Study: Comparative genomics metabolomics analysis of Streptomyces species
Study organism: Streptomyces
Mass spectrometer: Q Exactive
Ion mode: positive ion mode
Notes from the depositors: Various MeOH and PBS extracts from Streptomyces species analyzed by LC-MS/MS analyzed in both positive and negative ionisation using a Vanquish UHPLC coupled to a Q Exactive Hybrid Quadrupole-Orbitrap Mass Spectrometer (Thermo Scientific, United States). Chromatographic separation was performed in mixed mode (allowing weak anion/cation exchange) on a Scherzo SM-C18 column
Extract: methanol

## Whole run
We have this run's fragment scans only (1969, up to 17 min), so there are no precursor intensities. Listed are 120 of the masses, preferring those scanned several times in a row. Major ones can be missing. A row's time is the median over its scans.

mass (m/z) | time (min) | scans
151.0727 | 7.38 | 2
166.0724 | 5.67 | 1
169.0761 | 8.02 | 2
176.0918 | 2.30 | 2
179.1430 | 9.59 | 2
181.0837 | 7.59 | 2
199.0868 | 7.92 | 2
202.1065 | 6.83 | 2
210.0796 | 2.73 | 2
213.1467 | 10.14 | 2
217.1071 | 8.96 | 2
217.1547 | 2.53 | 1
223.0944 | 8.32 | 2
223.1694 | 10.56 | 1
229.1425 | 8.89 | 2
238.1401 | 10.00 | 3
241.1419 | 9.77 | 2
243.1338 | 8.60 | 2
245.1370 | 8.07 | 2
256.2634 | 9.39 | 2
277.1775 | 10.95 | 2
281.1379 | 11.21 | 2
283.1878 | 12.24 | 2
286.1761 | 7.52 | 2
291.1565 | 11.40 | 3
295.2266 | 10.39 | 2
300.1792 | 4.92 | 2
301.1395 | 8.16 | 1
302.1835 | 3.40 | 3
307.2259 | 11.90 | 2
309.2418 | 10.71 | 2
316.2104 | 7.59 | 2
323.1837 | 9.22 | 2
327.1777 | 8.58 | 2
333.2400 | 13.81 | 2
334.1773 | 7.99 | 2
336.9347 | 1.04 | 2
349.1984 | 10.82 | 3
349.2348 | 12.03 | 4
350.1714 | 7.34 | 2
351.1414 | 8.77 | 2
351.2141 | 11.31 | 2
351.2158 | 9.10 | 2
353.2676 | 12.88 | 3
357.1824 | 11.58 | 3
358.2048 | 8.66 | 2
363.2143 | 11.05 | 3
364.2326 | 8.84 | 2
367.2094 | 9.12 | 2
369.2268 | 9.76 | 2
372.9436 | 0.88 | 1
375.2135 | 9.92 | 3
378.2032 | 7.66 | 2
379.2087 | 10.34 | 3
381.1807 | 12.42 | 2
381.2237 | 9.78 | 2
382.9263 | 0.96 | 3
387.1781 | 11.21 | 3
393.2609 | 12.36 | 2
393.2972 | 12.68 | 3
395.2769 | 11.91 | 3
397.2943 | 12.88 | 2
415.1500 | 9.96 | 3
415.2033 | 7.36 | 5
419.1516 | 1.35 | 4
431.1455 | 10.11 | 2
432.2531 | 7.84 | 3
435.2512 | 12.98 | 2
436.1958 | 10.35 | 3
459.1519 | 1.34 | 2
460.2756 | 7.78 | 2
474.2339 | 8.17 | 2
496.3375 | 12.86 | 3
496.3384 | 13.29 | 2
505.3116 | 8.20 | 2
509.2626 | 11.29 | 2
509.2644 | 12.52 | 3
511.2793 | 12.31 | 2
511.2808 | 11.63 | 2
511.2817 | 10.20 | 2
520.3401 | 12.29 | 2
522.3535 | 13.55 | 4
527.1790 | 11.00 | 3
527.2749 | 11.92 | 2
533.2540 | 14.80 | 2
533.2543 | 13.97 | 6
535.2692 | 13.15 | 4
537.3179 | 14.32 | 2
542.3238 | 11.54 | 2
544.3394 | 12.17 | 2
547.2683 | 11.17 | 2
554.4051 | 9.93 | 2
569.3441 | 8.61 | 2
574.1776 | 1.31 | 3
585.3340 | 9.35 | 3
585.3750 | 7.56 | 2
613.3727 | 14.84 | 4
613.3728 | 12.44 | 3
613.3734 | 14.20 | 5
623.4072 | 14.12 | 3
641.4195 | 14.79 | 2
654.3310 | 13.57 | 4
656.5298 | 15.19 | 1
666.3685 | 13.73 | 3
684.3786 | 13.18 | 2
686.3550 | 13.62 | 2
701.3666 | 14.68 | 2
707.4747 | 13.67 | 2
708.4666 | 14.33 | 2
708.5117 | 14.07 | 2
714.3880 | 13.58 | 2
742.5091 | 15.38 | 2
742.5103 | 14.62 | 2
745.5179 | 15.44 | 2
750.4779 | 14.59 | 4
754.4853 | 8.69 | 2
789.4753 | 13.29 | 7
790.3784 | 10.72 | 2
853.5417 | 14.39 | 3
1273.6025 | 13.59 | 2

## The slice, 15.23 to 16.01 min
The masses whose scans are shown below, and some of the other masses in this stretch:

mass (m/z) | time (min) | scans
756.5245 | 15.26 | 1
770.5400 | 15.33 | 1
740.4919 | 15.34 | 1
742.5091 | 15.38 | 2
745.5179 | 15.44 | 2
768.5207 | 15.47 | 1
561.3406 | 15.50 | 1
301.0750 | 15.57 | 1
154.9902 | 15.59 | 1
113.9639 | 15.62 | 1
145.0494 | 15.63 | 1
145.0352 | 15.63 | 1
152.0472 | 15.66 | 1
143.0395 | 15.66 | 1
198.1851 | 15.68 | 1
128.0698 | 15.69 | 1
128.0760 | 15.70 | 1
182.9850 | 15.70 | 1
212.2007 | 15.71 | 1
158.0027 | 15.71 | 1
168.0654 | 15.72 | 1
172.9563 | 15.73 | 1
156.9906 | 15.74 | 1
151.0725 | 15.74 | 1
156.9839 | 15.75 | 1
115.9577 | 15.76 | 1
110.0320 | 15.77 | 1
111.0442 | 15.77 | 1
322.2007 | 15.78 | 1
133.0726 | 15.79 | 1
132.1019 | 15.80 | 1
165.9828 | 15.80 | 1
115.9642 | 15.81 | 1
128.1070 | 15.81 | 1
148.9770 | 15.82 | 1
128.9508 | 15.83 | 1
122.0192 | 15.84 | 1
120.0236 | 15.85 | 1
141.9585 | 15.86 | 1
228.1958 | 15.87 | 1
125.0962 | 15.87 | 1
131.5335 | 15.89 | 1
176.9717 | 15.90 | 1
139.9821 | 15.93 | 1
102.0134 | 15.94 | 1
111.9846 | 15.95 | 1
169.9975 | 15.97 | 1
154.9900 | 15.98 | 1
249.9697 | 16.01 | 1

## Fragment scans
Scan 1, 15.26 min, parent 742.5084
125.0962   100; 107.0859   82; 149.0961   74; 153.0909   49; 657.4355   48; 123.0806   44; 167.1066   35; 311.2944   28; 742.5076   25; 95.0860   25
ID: [M+NH4]+ of C40H68O11; best candidate, uncertain: Nigericin, COC1CC(CC2CCC(C)C(C(C)C(=O)O)O2)OC2(OC(C)(C3CCC(C)(C4OC(C5OC(O)(CO)C(C)CC5C)CC4C)O3)CC2C)C1C.
Structure candidates for C40H68O11 [M+NH4]+, most likely first: Nigericin, COC1CC(CC2CCC(C)C(C(C)C(=O)O)O2)OC2(OC(C)(C3CCC(C)(C4OC(C5OC(O)(CO)C(C)CC5C)CC4C)O3)CC2C)C1C: 0.53; Abierixin, COC1CC(CC(O)CCC(C)C=C(C)C(=O)O)OC2(OC(C)(C3CCC(C)(C4OC(C5OC(O)(CO)C(C)CC5C)CC4C)O3)CC2C)C1C: 0.12; CC1CC(C)C(O)(CO)OC1C1CC(C)C(C2(C)CCC(C3(C)CC(C)C4(OC(CC5CCC(C)C(C(C)C(=O)O)O5)CC(CO)C4C)O3)O2)O1: 0.04; none of these: 0.31
Annotated peaks: m/z 95.0860 C7H11+; m/z 107.0859 C8H11+; m/z 123.0806 C8H11O+; m/z 125.0962 C8H13O+; m/z 149.0961 C10H13O+; m/z 153.0909 C9H13O2+; m/z 167.1066 C10H15O2+; m/z 311.2944 C20H39O2+; m/z 657.4355 C39H61O8+; m/z 742.5076 C40H72NO11+ precursor

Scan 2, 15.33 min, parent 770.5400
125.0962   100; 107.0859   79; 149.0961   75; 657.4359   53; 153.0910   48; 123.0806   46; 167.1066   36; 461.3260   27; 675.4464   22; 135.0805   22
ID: C42H76NO11+; most likely C42H72O11 as [M+NH4]+. No structure assigned.
Annotated peaks: m/z 107.0859 C8H11+; m/z 123.0806 C8H11O+; m/z 125.0962 C8H13O+; m/z 135.0805 C9H11O+; m/z 149.0961 C10H13O+; m/z 153.0910 C9H13O2+; m/z 167.1066 C10H15O2+; m/z 461.3260 C28H45O5+; m/z 657.4359 C39H61O8+; m/z 675.4464 C39H63O9+

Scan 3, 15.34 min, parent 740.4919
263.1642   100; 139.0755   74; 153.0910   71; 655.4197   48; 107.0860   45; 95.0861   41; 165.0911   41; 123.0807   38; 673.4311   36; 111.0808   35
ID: C40H70NO11+; most likely C40H66O11 as [M+NH4]+. No structure assigned.
Annotated peaks: m/z 95.0861 C7H11+; m/z 107.0860 C8H11+; m/z 111.0808 C7H11O+; m/z 123.0807 C8H11O+; m/z 139.0755 C8H11O2+; m/z 153.0910 C9H13O2+; m/z 165.0911 C10H13O2+; m/z 263.1642 C16H23O3+; m/z 655.4197 C39H59O8+; m/z 673.4311 C39H61O9+

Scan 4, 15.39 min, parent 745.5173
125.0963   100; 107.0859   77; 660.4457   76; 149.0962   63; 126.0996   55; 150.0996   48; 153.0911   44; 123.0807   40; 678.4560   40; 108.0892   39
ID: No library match. No formula scored well. Fragments with one fitting formula: 149.0962 C10H13O+, 125.0963 C8H13O+, 123.0807 C8H11O+, 107.0859 C8H11+.

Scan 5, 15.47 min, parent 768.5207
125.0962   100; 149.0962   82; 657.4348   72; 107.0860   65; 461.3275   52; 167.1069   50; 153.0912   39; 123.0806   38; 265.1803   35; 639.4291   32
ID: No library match. No formula scored well. Fragments with one fitting formula: 149.0962 C10H13O+, 125.0962 C8H13O+, 123.0806 C8H11O+, 107.0860 C8H11+.

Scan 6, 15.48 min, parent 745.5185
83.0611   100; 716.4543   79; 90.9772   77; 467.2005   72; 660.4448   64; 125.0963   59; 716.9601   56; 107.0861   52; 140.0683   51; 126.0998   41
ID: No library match. No formula scored well. Fragments with one fitting formula: 125.0963 C8H13O+, 107.0861 C8H11+.

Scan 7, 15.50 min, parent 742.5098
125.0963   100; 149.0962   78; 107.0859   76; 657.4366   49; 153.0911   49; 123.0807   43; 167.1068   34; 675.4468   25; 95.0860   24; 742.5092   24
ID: [M+NH4]+ of C40H68O11; best candidate, uncertain: Nigericin, COC1CC(CC2CCC(C)C(C(C)C(=O)O)O2)OC2(OC(C)(C3CCC(C)(C4OC(C5OC(O)(CO)C(C)CC5C)CC4C)O3)CC2C)C1C.
Structure candidates for C40H68O11 [M+NH4]+, most likely first: Nigericin, COC1CC(CC2CCC(C)C(C(C)C(=O)O)O2)OC2(OC(C)(C3CCC(C)(C4OC(C5OC(O)(CO)C(C)CC5C)CC4C)O3)CC2C)C1C: 0.53; Abierixin, COC1CC(CC(O)CCC(C)C=C(C)C(=O)O)OC2(OC(C)(C3CCC(C)(C4OC(C5OC(O)(CO)C(C)CC5C)CC4C)O3)CC2C)C1C: 0.12; CC1CC(C)C(O)(CO)OC1C1CC(C)C(C2(C)CCC(C3(C)CC(C)C4(OC(CC5CCC(C)C(C(C)C(=O)O)O5)CC(CO)C4C)O3)O2)O1: 0.04; none of these: 0.31
Annotated peaks: m/z 95.0860 C7H11+; m/z 107.0859 C8H11+; m/z 123.0807 C8H11O+; m/z 125.0963 C8H13O+; m/z 149.0962 C10H13O+; m/z 153.0911 C9H13O2+; m/z 167.1068 C10H15O2+; m/z 657.4366 C39H61O8+; m/z 675.4468 C39H63O9+; m/z 742.5092 C40H72NO11+ precursor

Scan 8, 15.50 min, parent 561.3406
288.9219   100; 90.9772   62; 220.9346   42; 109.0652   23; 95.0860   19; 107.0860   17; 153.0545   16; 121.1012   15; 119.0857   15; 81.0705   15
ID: Tentative composition C30H50NaO8+. The call may need more than this one scan. Much of the strong signal is not assigned to this ion.

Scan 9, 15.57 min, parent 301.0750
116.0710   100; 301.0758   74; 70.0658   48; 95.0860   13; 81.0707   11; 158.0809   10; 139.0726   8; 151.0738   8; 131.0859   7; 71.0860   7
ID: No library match. No formula scored well. Fragments with one fitting formula: 131.0859 C10H11+, 95.0860 C7H11+, 71.0860 C5H11+.

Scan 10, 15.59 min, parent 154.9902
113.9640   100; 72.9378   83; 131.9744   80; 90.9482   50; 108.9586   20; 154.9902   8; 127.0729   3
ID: Reads as inorganic or metal-containing ion.

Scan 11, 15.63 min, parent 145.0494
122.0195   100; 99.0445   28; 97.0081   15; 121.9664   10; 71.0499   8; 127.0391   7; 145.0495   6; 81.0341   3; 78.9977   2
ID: The ion is C6H9O4+. Much of the strong signal is not assigned to this ion.

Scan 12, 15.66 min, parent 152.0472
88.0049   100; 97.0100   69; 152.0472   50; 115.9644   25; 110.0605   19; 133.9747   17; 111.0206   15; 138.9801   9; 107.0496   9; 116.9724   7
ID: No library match. No formula scored well. Fragments with one fitting formula: 107.0496 C7H7O+.

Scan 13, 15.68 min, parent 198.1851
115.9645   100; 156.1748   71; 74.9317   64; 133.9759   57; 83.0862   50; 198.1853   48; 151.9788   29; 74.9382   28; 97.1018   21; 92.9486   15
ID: The ion is C12H24NO+. This scan alone may not settle the call. Much of the strong signal is not assigned to this ion.

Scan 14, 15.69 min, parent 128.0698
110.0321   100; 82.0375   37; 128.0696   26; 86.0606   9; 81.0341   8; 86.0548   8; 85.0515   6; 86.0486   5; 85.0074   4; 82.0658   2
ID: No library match. No formula scored well. Fragments with one fitting formula: 86.0606 C4H8NO+, 81.0341 C5H5O+.

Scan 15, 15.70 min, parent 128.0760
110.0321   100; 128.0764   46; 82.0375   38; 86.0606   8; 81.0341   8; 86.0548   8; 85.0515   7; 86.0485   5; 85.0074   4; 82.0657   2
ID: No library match. No formula scored well.

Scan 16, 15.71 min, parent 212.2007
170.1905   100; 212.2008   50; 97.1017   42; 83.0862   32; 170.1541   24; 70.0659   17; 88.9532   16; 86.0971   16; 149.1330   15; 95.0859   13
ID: C13H26NO+; most likely C13H25NO as [M+H]+. No structure assigned.
Structure candidates for C13H25NO [M+H]+, most likely first: N-undec-10-enylacetamide, C=CCCCCCCCCCNC(C)=O: 0.15; none of these: 0.85
Annotated peaks: m/z 70.0659 C4H8N+; m/z 83.0862 C6H11+; m/z 86.0971 C5H12N+; m/z 95.0859 C7H11+; m/z 97.1017 C7H13+; m/z 149.1330 C11H17+; m/z 170.1541 C10H20NO+ (C3H6 lost); m/z 170.1905 C11H24N+ (C2H2O lost); m/z 212.2008 C13H26NO+ precursor

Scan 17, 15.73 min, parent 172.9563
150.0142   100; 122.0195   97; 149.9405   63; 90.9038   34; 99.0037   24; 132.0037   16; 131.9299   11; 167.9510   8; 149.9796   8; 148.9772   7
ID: Reads as inorganic or metal-containing ion. This scan alone may not settle the call.

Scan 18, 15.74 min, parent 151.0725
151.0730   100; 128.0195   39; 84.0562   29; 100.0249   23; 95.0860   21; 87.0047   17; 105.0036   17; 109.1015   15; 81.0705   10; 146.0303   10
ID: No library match. No formula scored well. Fragments with one fitting formula: 95.0860 C7H11+, 84.0562 C3H6N3+, 81.0705 C6H9+.

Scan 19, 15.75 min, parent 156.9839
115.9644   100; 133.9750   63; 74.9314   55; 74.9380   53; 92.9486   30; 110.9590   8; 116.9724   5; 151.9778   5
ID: Reads as inorganic or metal-containing ion.

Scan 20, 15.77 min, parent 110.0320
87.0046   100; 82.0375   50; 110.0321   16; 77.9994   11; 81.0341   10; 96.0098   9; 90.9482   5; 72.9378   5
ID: Tentative composition C6H5O2+. The selected precursor is its M+1 isotope peak.

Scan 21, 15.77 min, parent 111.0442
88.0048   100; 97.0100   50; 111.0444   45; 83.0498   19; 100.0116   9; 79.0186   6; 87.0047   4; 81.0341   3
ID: The ion is C6H7O2+. Much of the strong signal is not assigned to this ion.

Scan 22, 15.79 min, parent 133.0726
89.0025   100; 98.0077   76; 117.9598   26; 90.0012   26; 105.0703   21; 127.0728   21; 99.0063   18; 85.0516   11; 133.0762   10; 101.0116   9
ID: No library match. No formula scored well.

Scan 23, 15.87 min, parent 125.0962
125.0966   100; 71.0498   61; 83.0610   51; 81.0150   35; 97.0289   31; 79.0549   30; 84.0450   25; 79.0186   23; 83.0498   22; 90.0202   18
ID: Tentative composition C8H13O+. This scan alone may not settle the call.

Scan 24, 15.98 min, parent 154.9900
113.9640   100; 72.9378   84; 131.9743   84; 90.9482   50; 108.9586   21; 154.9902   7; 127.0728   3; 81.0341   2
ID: Reads as inorganic or metal-containing ion.

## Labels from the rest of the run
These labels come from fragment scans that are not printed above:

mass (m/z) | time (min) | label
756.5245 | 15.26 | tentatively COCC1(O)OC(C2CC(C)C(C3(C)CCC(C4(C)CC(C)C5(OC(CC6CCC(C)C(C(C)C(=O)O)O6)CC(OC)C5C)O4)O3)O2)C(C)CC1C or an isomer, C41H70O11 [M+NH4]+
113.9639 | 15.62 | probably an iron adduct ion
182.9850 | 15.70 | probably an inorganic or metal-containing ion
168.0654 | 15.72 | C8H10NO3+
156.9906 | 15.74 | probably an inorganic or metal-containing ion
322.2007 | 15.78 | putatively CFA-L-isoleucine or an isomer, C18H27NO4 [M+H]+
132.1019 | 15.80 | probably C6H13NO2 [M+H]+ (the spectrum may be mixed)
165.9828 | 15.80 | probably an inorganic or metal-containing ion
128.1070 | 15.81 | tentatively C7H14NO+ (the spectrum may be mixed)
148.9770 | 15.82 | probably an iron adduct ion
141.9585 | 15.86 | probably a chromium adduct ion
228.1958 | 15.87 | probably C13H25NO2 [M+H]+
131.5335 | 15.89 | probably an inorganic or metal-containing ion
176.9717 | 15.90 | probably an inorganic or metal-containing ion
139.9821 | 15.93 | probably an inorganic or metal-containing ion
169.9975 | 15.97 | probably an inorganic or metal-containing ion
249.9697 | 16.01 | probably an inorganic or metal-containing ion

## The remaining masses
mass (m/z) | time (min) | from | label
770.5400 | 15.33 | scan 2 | probably C42H72O11 [M+NH4]+
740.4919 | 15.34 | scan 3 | probably C40H66O11 [M+NH4]+
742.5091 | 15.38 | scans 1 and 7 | tentatively Nigericin, C40H68O11 [M+NH4]+
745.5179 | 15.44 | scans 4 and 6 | unlabelled
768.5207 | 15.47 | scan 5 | unlabelled
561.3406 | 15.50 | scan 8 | tentatively C30H50NaO8+ (the spectrum may be mixed)
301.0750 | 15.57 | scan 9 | unlabelled
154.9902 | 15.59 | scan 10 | probably an inorganic or metal-containing ion
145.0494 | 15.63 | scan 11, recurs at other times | probably C6H9O4+ (the spectrum may be mixed) (perhaps background, or a peak's tail)
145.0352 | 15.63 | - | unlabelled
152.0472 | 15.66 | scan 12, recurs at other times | unlabelled (perhaps background, or a peak's tail)
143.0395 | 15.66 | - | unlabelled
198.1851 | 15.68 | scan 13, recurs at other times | probably C12H24NO+ (the spectrum may be mixed) (perhaps background, or a peak's tail)
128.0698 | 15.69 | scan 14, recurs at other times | unlabelled (perhaps background, or a peak's tail)
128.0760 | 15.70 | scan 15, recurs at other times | unlabelled (perhaps background, or a peak's tail)
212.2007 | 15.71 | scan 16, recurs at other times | probably C13H25NO [M+H]+ (perhaps background, or a peak's tail)
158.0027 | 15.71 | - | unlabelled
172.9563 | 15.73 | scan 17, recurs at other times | probably an inorganic or metal-containing ion (perhaps background, or a peak's tail)
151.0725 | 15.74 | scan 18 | unlabelled
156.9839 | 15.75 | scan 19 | probably an inorganic or metal-containing ion
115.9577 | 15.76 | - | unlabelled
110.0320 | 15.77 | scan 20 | perhaps an isotope peak of C6H5O2+
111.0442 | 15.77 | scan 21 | probably C6H7O2+ (the spectrum may be mixed)
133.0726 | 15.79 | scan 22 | unlabelled
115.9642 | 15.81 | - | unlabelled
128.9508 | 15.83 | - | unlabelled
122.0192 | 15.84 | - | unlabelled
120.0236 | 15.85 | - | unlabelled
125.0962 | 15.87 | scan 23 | tentatively C8H13O+
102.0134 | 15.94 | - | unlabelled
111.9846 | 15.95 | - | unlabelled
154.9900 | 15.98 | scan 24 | probably an inorganic or metal-containing ion